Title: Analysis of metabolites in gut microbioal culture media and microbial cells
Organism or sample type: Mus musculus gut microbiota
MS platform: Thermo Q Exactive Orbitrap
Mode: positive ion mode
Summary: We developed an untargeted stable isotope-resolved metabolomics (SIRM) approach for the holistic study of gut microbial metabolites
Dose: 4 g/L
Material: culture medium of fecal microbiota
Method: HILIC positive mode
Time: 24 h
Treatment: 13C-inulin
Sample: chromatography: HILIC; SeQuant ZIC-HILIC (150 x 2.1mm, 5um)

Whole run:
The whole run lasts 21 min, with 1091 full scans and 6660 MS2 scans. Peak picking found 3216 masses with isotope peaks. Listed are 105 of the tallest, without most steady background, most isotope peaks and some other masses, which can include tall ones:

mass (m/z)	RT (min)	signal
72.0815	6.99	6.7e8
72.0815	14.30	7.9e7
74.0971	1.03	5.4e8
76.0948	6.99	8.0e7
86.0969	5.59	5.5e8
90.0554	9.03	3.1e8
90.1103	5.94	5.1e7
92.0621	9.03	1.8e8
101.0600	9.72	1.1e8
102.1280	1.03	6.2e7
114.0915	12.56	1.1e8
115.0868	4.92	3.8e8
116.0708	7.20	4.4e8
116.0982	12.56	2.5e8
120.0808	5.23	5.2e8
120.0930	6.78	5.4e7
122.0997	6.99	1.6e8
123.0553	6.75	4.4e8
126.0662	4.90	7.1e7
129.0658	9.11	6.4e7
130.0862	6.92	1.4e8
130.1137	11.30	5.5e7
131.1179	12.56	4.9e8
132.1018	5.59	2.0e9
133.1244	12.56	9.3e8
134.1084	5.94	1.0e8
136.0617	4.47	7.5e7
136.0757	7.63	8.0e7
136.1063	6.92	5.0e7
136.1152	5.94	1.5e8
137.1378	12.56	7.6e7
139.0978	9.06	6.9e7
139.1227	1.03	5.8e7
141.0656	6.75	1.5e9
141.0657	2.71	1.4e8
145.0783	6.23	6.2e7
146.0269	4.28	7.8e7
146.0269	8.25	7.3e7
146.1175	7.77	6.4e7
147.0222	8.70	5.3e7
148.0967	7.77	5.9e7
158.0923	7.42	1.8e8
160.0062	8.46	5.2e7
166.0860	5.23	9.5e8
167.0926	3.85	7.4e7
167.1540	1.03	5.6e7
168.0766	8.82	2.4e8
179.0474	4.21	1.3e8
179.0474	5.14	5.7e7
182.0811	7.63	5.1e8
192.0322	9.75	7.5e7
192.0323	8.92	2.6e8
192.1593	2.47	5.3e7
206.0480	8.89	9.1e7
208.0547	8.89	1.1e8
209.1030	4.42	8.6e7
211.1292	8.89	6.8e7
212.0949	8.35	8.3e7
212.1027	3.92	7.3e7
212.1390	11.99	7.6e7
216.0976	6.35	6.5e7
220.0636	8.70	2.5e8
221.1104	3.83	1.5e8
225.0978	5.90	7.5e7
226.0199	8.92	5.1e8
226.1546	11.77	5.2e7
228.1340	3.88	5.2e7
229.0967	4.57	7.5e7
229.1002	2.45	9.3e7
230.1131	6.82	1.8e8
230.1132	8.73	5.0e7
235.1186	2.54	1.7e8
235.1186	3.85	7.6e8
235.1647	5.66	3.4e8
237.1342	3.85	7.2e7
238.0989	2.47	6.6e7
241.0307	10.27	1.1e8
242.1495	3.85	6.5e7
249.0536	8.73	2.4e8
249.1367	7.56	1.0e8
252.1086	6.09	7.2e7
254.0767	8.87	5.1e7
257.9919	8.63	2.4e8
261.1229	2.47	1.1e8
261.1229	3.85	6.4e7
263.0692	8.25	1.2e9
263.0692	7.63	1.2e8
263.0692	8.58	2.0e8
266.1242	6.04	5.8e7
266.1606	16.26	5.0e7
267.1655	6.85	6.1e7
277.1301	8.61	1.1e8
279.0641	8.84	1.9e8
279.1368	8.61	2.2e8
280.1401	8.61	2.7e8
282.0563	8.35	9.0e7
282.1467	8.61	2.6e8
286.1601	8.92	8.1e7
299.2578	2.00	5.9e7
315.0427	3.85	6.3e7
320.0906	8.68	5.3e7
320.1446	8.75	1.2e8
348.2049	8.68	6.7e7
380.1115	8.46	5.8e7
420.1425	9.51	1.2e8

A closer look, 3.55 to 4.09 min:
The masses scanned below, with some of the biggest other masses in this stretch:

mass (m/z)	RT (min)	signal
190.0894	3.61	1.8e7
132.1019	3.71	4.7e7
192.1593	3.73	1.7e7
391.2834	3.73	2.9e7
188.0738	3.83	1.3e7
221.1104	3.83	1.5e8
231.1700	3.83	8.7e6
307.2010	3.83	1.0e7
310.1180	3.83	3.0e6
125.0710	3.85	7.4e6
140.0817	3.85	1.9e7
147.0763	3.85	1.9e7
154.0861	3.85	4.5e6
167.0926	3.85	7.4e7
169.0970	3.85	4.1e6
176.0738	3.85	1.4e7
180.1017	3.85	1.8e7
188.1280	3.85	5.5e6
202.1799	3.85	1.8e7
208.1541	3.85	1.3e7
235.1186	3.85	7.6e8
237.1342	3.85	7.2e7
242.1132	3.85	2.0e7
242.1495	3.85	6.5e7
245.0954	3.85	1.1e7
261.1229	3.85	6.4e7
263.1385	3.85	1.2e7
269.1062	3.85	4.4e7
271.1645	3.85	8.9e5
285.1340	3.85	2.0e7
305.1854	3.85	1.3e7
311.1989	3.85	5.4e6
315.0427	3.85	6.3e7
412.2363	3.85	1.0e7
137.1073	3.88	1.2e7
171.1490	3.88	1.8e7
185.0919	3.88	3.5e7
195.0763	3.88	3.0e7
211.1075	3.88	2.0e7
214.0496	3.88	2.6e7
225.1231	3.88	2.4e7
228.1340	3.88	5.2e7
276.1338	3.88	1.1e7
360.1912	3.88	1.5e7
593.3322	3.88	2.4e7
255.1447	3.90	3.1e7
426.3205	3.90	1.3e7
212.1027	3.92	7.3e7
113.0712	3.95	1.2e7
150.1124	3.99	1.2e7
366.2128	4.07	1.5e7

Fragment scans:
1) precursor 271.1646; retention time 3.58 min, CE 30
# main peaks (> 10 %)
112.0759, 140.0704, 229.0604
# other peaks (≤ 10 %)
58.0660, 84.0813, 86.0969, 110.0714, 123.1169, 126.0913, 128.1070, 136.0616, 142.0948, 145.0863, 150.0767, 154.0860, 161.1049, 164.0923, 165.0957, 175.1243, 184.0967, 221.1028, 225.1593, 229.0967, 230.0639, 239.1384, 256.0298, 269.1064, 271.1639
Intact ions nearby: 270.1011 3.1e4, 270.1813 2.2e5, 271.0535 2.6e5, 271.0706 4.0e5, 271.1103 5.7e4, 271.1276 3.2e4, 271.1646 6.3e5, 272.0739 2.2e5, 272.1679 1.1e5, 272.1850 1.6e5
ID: By mass alone: 145.0863 C7H13O3+, 112.0759 C6H10NO+. The spectrum may be mixed.

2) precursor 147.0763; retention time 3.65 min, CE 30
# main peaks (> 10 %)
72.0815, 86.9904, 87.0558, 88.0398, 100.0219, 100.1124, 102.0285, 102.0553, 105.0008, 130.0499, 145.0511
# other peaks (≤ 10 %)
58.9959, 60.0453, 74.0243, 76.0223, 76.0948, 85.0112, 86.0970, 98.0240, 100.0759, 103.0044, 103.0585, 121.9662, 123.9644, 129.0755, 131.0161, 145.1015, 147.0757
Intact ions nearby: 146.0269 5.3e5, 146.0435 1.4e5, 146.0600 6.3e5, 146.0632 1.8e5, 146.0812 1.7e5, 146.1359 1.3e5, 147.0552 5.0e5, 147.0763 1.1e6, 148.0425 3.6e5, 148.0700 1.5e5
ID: Ion C5H11N2O3+, likely [M+H]+ of C5H10N2O3; structure open. Confidence 0.95.
Assigned peaks: m/z 147.0757 precursor; m/z 130.0499 C5H8NO3+; m/z 102.0553 C4H8NO2+; m/z 98.0240 C4H4NO2+; m/z 88.0398 C3H6NO2+; m/z 87.0558 C3H7N2O+; m/z 74.0243 C2H4NO2+; m/z 72.0815 C4H10N+; m/z 60.0453 C2H6NO+
Candidates for C5H10N2O3 [M+H]+, with the chance of each: Asparagine methyl ester, COC(=O)C(N)CC(N)=O: 12%; none of these: 88%

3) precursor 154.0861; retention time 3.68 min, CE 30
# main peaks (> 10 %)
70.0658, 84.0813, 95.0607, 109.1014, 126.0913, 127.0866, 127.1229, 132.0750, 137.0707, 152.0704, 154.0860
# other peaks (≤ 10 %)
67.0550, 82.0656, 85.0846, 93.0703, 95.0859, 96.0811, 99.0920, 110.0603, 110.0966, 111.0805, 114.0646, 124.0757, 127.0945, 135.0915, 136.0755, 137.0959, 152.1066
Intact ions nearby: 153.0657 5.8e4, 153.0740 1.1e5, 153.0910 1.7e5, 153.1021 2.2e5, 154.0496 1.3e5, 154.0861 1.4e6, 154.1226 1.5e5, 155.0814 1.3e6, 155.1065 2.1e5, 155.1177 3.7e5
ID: Composition C8H12NO2+; not identified further. Confidence 1.00.
Assigned peaks: m/z 154.0860 precursor; m/z 136.0755 C8H10NO+; m/z 126.0913 C7H12NO+; m/z 124.0757 C7H10NO+; m/z 111.0805 C7H11O+; m/z 110.0966 C7H12N+; m/z 110.0603 C6H8NO+; m/z 95.0859 C7H11+; m/z 84.0813 C5H10N+; m/z 82.0656 C5H8N+; m/z 70.0658 C4H8N+; m/z 67.0550 C5H7+

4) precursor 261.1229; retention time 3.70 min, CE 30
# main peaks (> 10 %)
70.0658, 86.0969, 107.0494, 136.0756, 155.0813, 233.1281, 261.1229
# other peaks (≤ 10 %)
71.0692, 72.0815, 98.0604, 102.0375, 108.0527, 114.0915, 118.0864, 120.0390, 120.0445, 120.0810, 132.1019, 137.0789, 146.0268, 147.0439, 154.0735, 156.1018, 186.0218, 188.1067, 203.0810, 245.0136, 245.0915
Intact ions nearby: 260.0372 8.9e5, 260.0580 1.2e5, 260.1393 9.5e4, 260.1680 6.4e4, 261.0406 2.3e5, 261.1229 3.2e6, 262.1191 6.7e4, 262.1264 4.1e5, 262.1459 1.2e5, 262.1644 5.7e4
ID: Formula C14H16N2O3, ion [M+H]+. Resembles cyclo(tyrosyl-prolyl) (O=C1C(Cc2ccc(O)cc2)N=C(O)C2CCCN12) but not peak for peak; possibly an isomer. Compound class: Organic acids and derivatives > Carboxylic acids and derivatives.
Assigned peaks: m/z 261.1229 precursor; m/z 233.1281 C13H17N2O2+; m/z 188.1067 C12H14NO+; m/z 155.0813 C7H11N2O2+; m/z 147.0439 C9H7O2+; m/z 136.0756 C8H10NO+; m/z 107.0494 C7H7O+; m/z 98.0604 C5H8NO+; m/z 70.0658 C4H8N+

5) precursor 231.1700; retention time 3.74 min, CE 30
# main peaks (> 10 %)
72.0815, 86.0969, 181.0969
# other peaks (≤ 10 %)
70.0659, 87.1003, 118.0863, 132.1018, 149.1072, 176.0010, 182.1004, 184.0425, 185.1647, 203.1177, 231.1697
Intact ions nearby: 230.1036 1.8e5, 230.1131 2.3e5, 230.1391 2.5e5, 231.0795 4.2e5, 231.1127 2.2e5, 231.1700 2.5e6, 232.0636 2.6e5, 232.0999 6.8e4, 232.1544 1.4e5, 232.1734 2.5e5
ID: Composition C11H23N2O3+; not identified further. Confidence 1.00. Likely class: Carboxylic acids and derivatives.
Assigned peaks: m/z 231.1697 precursor; m/z 86.0969 C5H12N+; m/z 72.0815 C4H10N+

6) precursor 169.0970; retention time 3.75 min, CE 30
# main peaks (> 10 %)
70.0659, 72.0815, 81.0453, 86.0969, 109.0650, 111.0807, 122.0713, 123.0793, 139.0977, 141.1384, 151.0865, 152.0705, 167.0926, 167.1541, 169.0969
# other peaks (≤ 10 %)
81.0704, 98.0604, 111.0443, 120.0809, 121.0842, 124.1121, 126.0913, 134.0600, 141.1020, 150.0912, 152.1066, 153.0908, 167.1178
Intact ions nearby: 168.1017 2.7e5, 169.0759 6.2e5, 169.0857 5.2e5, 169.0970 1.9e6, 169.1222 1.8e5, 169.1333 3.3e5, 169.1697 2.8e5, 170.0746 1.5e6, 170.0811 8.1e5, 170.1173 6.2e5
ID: Ion C8H13N2O2+, likely [M+H]+ of C8H12N2O2; structure open. Confidence 0.81. The spectrum may be mixed.
Assigned peaks: m/z 169.0969 precursor; m/z 152.0705 C8H10NO2+; m/z 151.0865 C8H11N2O+; m/z 134.0600 C8H8NO+; m/z 126.0913 C7H12NO+; m/z 111.0807 C7H11O+; m/z 111.0443 C6H7O2+; m/z 109.0650 C7H9O+; m/z 98.0604 C5H8NO+; m/z 86.0969 C5H12N+; m/z 81.0704 C6H9+; m/z 81.0453 C4H5N2+; m/z 72.0815 C4H10N+; m/z 70.0659 C4H8N+
Candidates for C8H12N2O2 [M+H]+, with the chance of each: Cyclo(-Ala-Pro), CC1N=C(O)C2CCCN2C1=O: 9%; N-prop-2-enoylpyrrolidine-2-carboxamide, C=CC(=O)NC(=O)C1CCCN1: 9%; none of these: 82%

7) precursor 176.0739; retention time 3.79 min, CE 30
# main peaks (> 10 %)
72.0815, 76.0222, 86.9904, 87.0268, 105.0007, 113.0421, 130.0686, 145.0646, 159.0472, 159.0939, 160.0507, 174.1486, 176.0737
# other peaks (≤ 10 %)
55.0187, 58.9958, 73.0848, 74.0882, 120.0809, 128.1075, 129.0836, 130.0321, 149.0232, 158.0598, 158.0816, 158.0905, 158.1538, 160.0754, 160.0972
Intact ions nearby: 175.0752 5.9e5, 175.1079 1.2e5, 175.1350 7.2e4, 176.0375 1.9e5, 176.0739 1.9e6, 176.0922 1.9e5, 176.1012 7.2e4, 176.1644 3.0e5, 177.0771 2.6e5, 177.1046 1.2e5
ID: Ion C7H14NO2S+, likely [M+H]+ of C7H13NO2S; structure open. Confidence 0.99.
Assigned peaks: m/z 176.0737 precursor; m/z 159.0472 C7H11O2S+; m/z 130.0686 C6H12NS+; m/z 130.0321 C5H8NOS+; m/z 128.1075 C7H14NO+; m/z 113.0421 C6H9S+; m/z 105.0007 C3H5O2S+; m/z 87.0268 C4H7S+; m/z 86.9904 C3H3OS+; m/z 76.0222 C2H6NS+; m/z 72.0815 C4H10N+; m/z 58.9958 C2H3S+; m/z 55.0187 C3H3O+

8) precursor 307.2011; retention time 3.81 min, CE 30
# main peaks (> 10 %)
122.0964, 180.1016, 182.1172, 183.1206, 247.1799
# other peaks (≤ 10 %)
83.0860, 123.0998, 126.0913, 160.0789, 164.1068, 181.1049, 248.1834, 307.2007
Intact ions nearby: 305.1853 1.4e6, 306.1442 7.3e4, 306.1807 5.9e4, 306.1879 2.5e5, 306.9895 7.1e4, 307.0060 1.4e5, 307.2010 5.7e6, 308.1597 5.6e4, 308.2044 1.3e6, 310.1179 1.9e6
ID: Tentative composition C17H27N2O3+. Confidence 0.51.
Assigned peaks: m/z 307.2007 precursor; m/z 247.1799 C15H23N2O+; m/z 182.1172 C10H16NO2+; m/z 180.1016 C10H14NO2+; m/z 164.1068 C10H14NO+; m/z 126.0913 C7H12NO+; m/z 122.0964 C8H12N+

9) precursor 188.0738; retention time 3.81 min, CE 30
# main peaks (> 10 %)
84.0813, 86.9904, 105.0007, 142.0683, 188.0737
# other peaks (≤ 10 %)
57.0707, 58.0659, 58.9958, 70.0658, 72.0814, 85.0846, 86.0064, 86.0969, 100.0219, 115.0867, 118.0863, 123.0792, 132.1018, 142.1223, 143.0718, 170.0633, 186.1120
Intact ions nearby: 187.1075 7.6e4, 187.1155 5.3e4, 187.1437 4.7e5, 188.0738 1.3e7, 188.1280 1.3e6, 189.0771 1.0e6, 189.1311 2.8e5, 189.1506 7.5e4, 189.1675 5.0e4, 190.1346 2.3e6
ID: Composition C8H14NO2S+; not identified further. Confidence 1.00. Likely class: Carboxylic acids and derivatives.
Assigned peaks: m/z 188.0737 precursor; m/z 142.0683 C7H12NS+; m/z 118.0863 C5H12NO2+; m/z 105.0007 C3H5O2S+; m/z 100.0219 C4H6NS+; m/z 86.9904 C3H3OS+; m/z 86.0969 C5H12N+; m/z 86.0064 C3H4NS+; m/z 84.0813 C5H10N+; m/z 72.0814 C4H10N+; m/z 58.9958 C2H3S+

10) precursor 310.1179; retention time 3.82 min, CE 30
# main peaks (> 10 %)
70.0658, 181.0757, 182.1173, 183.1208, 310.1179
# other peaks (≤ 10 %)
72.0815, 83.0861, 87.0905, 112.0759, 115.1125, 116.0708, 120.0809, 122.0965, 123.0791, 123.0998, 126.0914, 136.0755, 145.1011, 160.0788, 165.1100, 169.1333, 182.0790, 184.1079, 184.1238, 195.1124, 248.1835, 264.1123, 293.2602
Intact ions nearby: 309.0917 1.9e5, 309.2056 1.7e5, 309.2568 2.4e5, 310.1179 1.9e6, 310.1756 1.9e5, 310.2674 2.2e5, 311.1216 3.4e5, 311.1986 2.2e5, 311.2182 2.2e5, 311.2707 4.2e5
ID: Mass differences fit C5H7NO3 to 181.0757. By mass alone: 145.1011 C11H13+, 136.0755 C8H10NO+, 126.0914 C7H12NO+, 122.0965 C8H12N+, 120.0809 C8H10N+, 116.0708 C5H10NO2+, 115.1125 C7H15O+, 112.0759 C6H10NO+, 72.0815 C4H10N+, 70.0658 C4H8N+. Often a marker: 70.0658 (proline immonium); isomers are possible.

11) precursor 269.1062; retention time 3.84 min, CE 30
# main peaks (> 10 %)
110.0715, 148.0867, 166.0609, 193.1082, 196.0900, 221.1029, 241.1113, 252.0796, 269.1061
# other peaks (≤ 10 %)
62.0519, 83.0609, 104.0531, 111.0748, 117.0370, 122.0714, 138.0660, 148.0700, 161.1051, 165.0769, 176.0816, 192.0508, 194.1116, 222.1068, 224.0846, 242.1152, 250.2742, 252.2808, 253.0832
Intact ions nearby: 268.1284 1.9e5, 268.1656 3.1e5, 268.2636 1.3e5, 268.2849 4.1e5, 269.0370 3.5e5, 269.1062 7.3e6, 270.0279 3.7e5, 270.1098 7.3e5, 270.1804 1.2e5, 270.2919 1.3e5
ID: Ion C11H17N4O2S+, likely [M+H]+ of C11H16N4O2S; structure open. Confidence 0.73.
Assigned peaks: m/z 269.1061 precursor; m/z 252.0796 C11H14N3O2S+; m/z 241.1113 C10H17N4OS+; m/z 221.1029 C10H13N4O2+; m/z 196.0900 C9H14N3S+; m/z 193.1082 C9H13N4O+; m/z 176.0816 C9H10N3O+; m/z 166.0609 C7H8N3O2+; m/z 165.0769 C7H9N4O+; m/z 148.0867 C8H10N3+; m/z 138.0660 C6H8N3O+; m/z 117.0370 C5H9OS+; m/z 110.0715 C5H8N3+; m/z 104.0531 C4H10NS+

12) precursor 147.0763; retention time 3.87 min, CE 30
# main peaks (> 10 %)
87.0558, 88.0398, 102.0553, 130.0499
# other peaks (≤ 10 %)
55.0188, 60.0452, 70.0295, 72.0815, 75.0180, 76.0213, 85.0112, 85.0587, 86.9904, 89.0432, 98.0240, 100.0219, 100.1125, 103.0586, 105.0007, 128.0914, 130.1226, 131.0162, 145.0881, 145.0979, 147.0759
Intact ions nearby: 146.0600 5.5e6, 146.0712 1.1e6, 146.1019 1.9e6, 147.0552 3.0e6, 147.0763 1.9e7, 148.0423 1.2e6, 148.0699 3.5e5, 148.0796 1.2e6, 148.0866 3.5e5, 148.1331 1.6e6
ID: Composition C5H11N2O3+; not identified further. Confidence 0.97. Likely class: Carboxylic acids and derivatives. A better scan would help confirm this.
Assigned peaks: m/z 147.0759 precursor; m/z 130.0499 C5H8NO3+; m/z 102.0553 C4H8NO2+; m/z 88.0398 C3H6NO2+; m/z 87.0558 C3H7N2O+; m/z 72.0815 C4H10N+; m/z 60.0452 C2H6NO+
Candidates for C5H10N2O3 [M+H]+, with the chance of each: Asparagine methyl ester, COC(=O)C(N)CC(N)=O: 18%; none of these: 82%

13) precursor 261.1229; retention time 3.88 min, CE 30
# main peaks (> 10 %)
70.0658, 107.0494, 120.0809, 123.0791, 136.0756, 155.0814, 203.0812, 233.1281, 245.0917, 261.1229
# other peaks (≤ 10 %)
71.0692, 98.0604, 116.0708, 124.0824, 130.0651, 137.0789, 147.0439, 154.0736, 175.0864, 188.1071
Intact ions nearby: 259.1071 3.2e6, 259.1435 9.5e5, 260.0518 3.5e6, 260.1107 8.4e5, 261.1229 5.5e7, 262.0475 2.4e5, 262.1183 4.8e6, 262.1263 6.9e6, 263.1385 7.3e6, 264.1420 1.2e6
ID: cyclo(tyrosyl-prolyl), O=C1NC(Cc2ccc(O)cc2)C(=O)N2CCCC12 or a close isomer (C14H16N2O3, [M+H]+). Confidence 0.98. Likely class: Carboxylic acids and derivatives.
Assigned peaks: m/z 261.1229 precursor; m/z 245.0917 C13H13N2O3+; m/z 233.1281 C13H17N2O2+; m/z 203.0812 C11H11N2O2+; m/z 155.0814 C7H11N2O2+; m/z 147.0439 C9H7O2+; m/z 136.0756 C8H10NO+; m/z 120.0809 C8H10N+; m/z 107.0494 C7H7O+; m/z 98.0604 C5H8NO+; m/z 70.0658 C4H8N+
Candidates for C14H16N2O3 [M+H]+, with the chance of each: cyclo(tyrosyl-prolyl), O=C1NC(Cc2ccc(O)cc2)C(=O)N2CCCC12: 18%; none of these: 82%

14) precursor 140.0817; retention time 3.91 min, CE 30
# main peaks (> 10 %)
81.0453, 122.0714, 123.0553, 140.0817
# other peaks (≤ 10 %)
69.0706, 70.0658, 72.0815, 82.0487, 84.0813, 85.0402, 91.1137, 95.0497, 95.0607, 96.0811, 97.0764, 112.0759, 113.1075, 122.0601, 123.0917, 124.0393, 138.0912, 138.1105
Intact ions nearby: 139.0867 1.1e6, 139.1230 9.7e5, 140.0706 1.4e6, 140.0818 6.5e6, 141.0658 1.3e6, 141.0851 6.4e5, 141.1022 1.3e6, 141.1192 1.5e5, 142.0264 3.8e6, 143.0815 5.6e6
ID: Ion C6H10N3O+, likely [M+H]+ of C6H9N3O; structure open. Confidence 0.93.
Assigned peaks: m/z 140.0817 precursor; m/z 123.0553 C6H7N2O+; m/z 122.0714 C6H8N3+; m/z 95.0607 C5H7N2+; m/z 85.0402 C3H5N2O+; m/z 81.0453 C4H5N2+; m/z 70.0658 C4H8N+
Candidates for C6H9N3O [M+H]+, with the chance of each: histidinal, NC(C=O)Cc1c[nH]cn1: 6%; 4-Amino-5-hydroxymethyl-2-methylpyrimidine, Cc1ncc(CO)c(=N)[nH]1: 4%; none of these: 90%

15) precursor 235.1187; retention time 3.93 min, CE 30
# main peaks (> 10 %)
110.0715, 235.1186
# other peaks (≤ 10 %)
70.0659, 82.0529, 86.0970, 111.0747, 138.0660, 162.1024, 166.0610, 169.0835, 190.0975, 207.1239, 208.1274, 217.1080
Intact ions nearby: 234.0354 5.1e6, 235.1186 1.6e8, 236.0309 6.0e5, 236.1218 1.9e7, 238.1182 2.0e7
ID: Level 2: Cyclo(his-pro) | C11H14N4O2 | [M+H]+ | O=C1NC(Cc2cnc[nH]2)C(=O)N2CCCC12.
Assigned peaks: m/z 235.1186 precursor; m/z 217.1080 C11H13N4O+; m/z 207.1239 C10H15N4O+; m/z 190.0975 C10H12N3O+; m/z 166.0610 C7H8N3O2+; m/z 162.1024 C9H12N3+; m/z 138.0660 C6H8N3O+; m/z 110.0715 C5H8N3+ histidine immonium; m/z 70.0659 C4H8N+ pyrrolinium (proline/pyrrolidine immonium)

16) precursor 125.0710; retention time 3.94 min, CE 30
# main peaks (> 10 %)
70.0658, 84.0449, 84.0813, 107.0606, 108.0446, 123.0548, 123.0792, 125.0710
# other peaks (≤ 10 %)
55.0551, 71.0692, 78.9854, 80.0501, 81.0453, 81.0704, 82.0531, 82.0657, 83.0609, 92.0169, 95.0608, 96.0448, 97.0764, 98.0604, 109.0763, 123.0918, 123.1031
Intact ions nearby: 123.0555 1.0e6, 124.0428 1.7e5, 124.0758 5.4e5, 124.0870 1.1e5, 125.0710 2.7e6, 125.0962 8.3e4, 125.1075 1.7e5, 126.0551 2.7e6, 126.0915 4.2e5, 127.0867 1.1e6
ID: Composition C6H9N2O+; not identified further. Possibly formed in the source. Confidence 1.00.
Assigned peaks: m/z 125.0710 precursor; m/z 108.0446 C6H6NO+; m/z 107.0606 C6H7N2+; m/z 98.0604 C5H8NO+; m/z 97.0764 C5H9N2+; m/z 84.0449 C4H6NO+; m/z 82.0657 C5H8N+; m/z 81.0453 C4H5N2+; m/z 80.0501 C5H6N+; m/z 70.0658 C4H8N+

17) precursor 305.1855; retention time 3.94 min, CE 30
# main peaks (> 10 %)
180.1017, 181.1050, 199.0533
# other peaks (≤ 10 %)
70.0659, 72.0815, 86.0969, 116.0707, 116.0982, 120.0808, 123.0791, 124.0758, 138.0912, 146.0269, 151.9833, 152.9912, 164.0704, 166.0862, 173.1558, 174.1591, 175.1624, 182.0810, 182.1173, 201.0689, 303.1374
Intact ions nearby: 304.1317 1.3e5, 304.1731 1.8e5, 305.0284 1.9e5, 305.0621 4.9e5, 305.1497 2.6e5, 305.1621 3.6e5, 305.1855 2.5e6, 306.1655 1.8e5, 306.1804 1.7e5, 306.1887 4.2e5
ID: Tentative composition C17H25N2O3+. Confidence 0.87.
Assigned peaks: m/z 180.1017 C10H14NO2+; m/z 164.0704 C9H10NO2+; m/z 138.0912 C8H12NO+; m/z 124.0758 C7H10NO+; m/z 86.0969 C5H12N+

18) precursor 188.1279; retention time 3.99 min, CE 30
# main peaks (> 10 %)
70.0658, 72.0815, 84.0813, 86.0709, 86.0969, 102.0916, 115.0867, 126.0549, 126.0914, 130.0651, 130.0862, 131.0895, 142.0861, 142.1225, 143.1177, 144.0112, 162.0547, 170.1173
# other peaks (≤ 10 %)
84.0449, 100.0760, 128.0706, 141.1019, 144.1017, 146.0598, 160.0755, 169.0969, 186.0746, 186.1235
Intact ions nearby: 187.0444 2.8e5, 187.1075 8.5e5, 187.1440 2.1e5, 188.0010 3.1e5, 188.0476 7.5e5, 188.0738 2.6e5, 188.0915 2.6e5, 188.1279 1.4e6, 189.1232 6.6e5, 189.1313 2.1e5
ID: Ion C9H18NO3+, likely [M+H]+ of C9H17NO3; structure open. Confidence 0.95.
Assigned peaks: m/z 170.1173 C9H16NO2+; m/z 144.1017 C7H14NO2+; m/z 142.1225 C8H16NO+; m/z 142.0861 C7H12NO2+; m/z 130.0862 C6H12NO2+; m/z 128.0706 C6H10NO2+; m/z 126.0914 C7H12NO+; m/z 126.0549 C6H8NO2+; m/z 102.0916 C5H12NO+; m/z 100.0760 C5H10NO+; m/z 86.0969 C5H12N+; m/z 84.0813 C5H10N+; m/z 84.0449 C4H6NO+; m/z 72.0815 C4H10N+; m/z 70.0658 C4H8N+

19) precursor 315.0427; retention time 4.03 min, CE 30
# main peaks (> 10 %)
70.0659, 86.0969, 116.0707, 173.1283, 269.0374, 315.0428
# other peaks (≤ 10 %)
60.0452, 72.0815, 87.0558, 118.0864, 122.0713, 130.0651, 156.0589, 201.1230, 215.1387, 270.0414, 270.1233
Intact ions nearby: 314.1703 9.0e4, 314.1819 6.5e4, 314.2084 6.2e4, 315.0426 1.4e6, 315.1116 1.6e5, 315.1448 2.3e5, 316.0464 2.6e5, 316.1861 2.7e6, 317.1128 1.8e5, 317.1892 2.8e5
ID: Mass differences fit CH2O2 to 269.0374. By mass alone: 130.0651 C9H8N+, 86.0969 C5H12N+, 70.0659 C4H8N+. Often a marker: 70.0659 (proline immonium); isomers are possible.

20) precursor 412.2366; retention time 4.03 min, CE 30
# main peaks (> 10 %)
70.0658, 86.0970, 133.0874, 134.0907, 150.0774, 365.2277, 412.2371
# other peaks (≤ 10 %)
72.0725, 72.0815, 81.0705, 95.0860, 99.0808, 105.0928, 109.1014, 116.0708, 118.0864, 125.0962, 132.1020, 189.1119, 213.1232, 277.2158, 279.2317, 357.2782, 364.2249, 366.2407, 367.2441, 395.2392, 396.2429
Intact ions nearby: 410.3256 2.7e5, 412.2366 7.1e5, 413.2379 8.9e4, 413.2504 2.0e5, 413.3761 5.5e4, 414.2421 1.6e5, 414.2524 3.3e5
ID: By mass alone: 150.0774 C6H8N5+, 132.1020 C6H14NO2+, 118.0864 C5H12NO2+, 116.0708 C5H10NO2+, 86.0970 C5H12N+, 72.0815 C4H10N+, 70.0658 C4H8N+.

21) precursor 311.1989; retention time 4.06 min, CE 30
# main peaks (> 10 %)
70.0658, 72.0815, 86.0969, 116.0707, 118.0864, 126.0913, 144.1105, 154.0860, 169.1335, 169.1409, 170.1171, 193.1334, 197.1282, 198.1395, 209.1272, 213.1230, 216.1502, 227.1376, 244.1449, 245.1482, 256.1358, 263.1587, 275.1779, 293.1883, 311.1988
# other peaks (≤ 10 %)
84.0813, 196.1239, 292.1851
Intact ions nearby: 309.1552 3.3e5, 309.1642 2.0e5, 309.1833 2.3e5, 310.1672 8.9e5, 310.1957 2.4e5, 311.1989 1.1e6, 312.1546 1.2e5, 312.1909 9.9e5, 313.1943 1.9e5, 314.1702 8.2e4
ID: Mass differences fit H2O to 293.1883, 2 H2O to 275.1779. By mass alone: 118.0864 C5H12NO2+, 86.0969 C5H12N+, 84.0813 C5H10N+, 72.0815 C4H10N+, 70.0658 C4H8N+. Often a marker: 70.0658 (proline immonium); isomers are possible.

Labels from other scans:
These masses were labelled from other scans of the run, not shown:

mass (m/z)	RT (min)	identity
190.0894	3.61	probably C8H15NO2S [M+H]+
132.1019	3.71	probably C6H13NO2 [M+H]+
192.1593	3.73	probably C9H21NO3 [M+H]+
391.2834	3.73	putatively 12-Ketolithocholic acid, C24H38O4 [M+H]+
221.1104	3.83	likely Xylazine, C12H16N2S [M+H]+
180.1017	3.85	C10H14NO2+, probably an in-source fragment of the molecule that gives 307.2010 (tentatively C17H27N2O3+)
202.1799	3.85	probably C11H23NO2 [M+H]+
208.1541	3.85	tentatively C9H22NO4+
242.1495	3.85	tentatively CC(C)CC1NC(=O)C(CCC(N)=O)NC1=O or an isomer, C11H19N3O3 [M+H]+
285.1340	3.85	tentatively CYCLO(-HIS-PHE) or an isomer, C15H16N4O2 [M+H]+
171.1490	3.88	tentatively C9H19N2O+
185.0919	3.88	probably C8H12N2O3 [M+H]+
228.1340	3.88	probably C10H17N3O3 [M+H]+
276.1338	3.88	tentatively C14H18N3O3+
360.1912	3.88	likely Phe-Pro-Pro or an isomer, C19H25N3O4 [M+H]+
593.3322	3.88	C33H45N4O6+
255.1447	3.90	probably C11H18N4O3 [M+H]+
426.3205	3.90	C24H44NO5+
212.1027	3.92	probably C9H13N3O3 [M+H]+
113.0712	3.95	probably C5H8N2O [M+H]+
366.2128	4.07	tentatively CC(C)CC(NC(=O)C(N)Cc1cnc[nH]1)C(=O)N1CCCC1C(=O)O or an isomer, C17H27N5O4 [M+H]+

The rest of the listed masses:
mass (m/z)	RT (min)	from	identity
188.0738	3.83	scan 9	C8H14NO2S+
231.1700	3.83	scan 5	C11H23N2O3+
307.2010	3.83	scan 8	tentatively C17H27N2O3+
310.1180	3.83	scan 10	unassigned
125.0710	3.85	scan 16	C6H9N2O+
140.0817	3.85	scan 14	probably C6H9N3O [M+H]+
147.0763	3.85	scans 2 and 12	probably C5H10N2O3 [M+H]+
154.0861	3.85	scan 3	C8H12NO2+
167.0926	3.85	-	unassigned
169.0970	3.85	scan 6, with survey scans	probably an isotope peak of 167.0926, and not the ion that its scan alone suggests
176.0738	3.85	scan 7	probably C7H13NO2S [M+H]+
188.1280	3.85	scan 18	probably C9H17NO3 [M+H]+
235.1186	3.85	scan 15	putatively Cyclo(his-pro), C11H14N4O2 [M+H]+
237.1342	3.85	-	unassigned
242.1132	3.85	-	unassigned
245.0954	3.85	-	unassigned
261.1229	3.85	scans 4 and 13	cyclo(tyrosyl-prolyl) or an isomer, C14H16N2O3 [M+H]+
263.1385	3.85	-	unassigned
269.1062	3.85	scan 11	probably C11H16N4O2S [M+H]+
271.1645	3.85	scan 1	unassigned
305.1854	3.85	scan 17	tentatively C17H25N2O3+
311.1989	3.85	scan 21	unassigned
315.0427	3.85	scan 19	unassigned
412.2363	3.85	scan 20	unassigned
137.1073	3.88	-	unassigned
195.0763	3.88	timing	probably [M+H-NH3]+ of the molecule that gives 212.1027 (C9H13N3O3)
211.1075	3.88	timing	probably [M+H-NH3]+ of the molecule that gives 228.1340 (C10H17N3O3)
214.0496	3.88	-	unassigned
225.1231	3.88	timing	probably [M+H-NH3]+ of the molecule that gives 242.1495 (tentatively CC(C)CC1NC(=O)C(CCC(N)=O)NC1=O or an isomer)
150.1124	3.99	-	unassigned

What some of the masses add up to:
- At 3.85 min, 2 masses probably come from one molecule, tentatively CC(C)CC1NC(=O)C(CCC(N)=O)NC1=O or an isomer (C11H19N3O3): 242.1495 [M+H]+ and 225.1231 [M+H-NH3]+.
- At 3.88 min, 2 masses probably come from one molecule, C10H17N3O3: 228.1340 [M+H]+ and 211.1075 [M+H-NH3]+.
- At 3.92 min, 2 masses probably come from one molecule, C9H13N3O3: 212.1027 [M+H]+ and 195.0763 [M+H-NH3]+.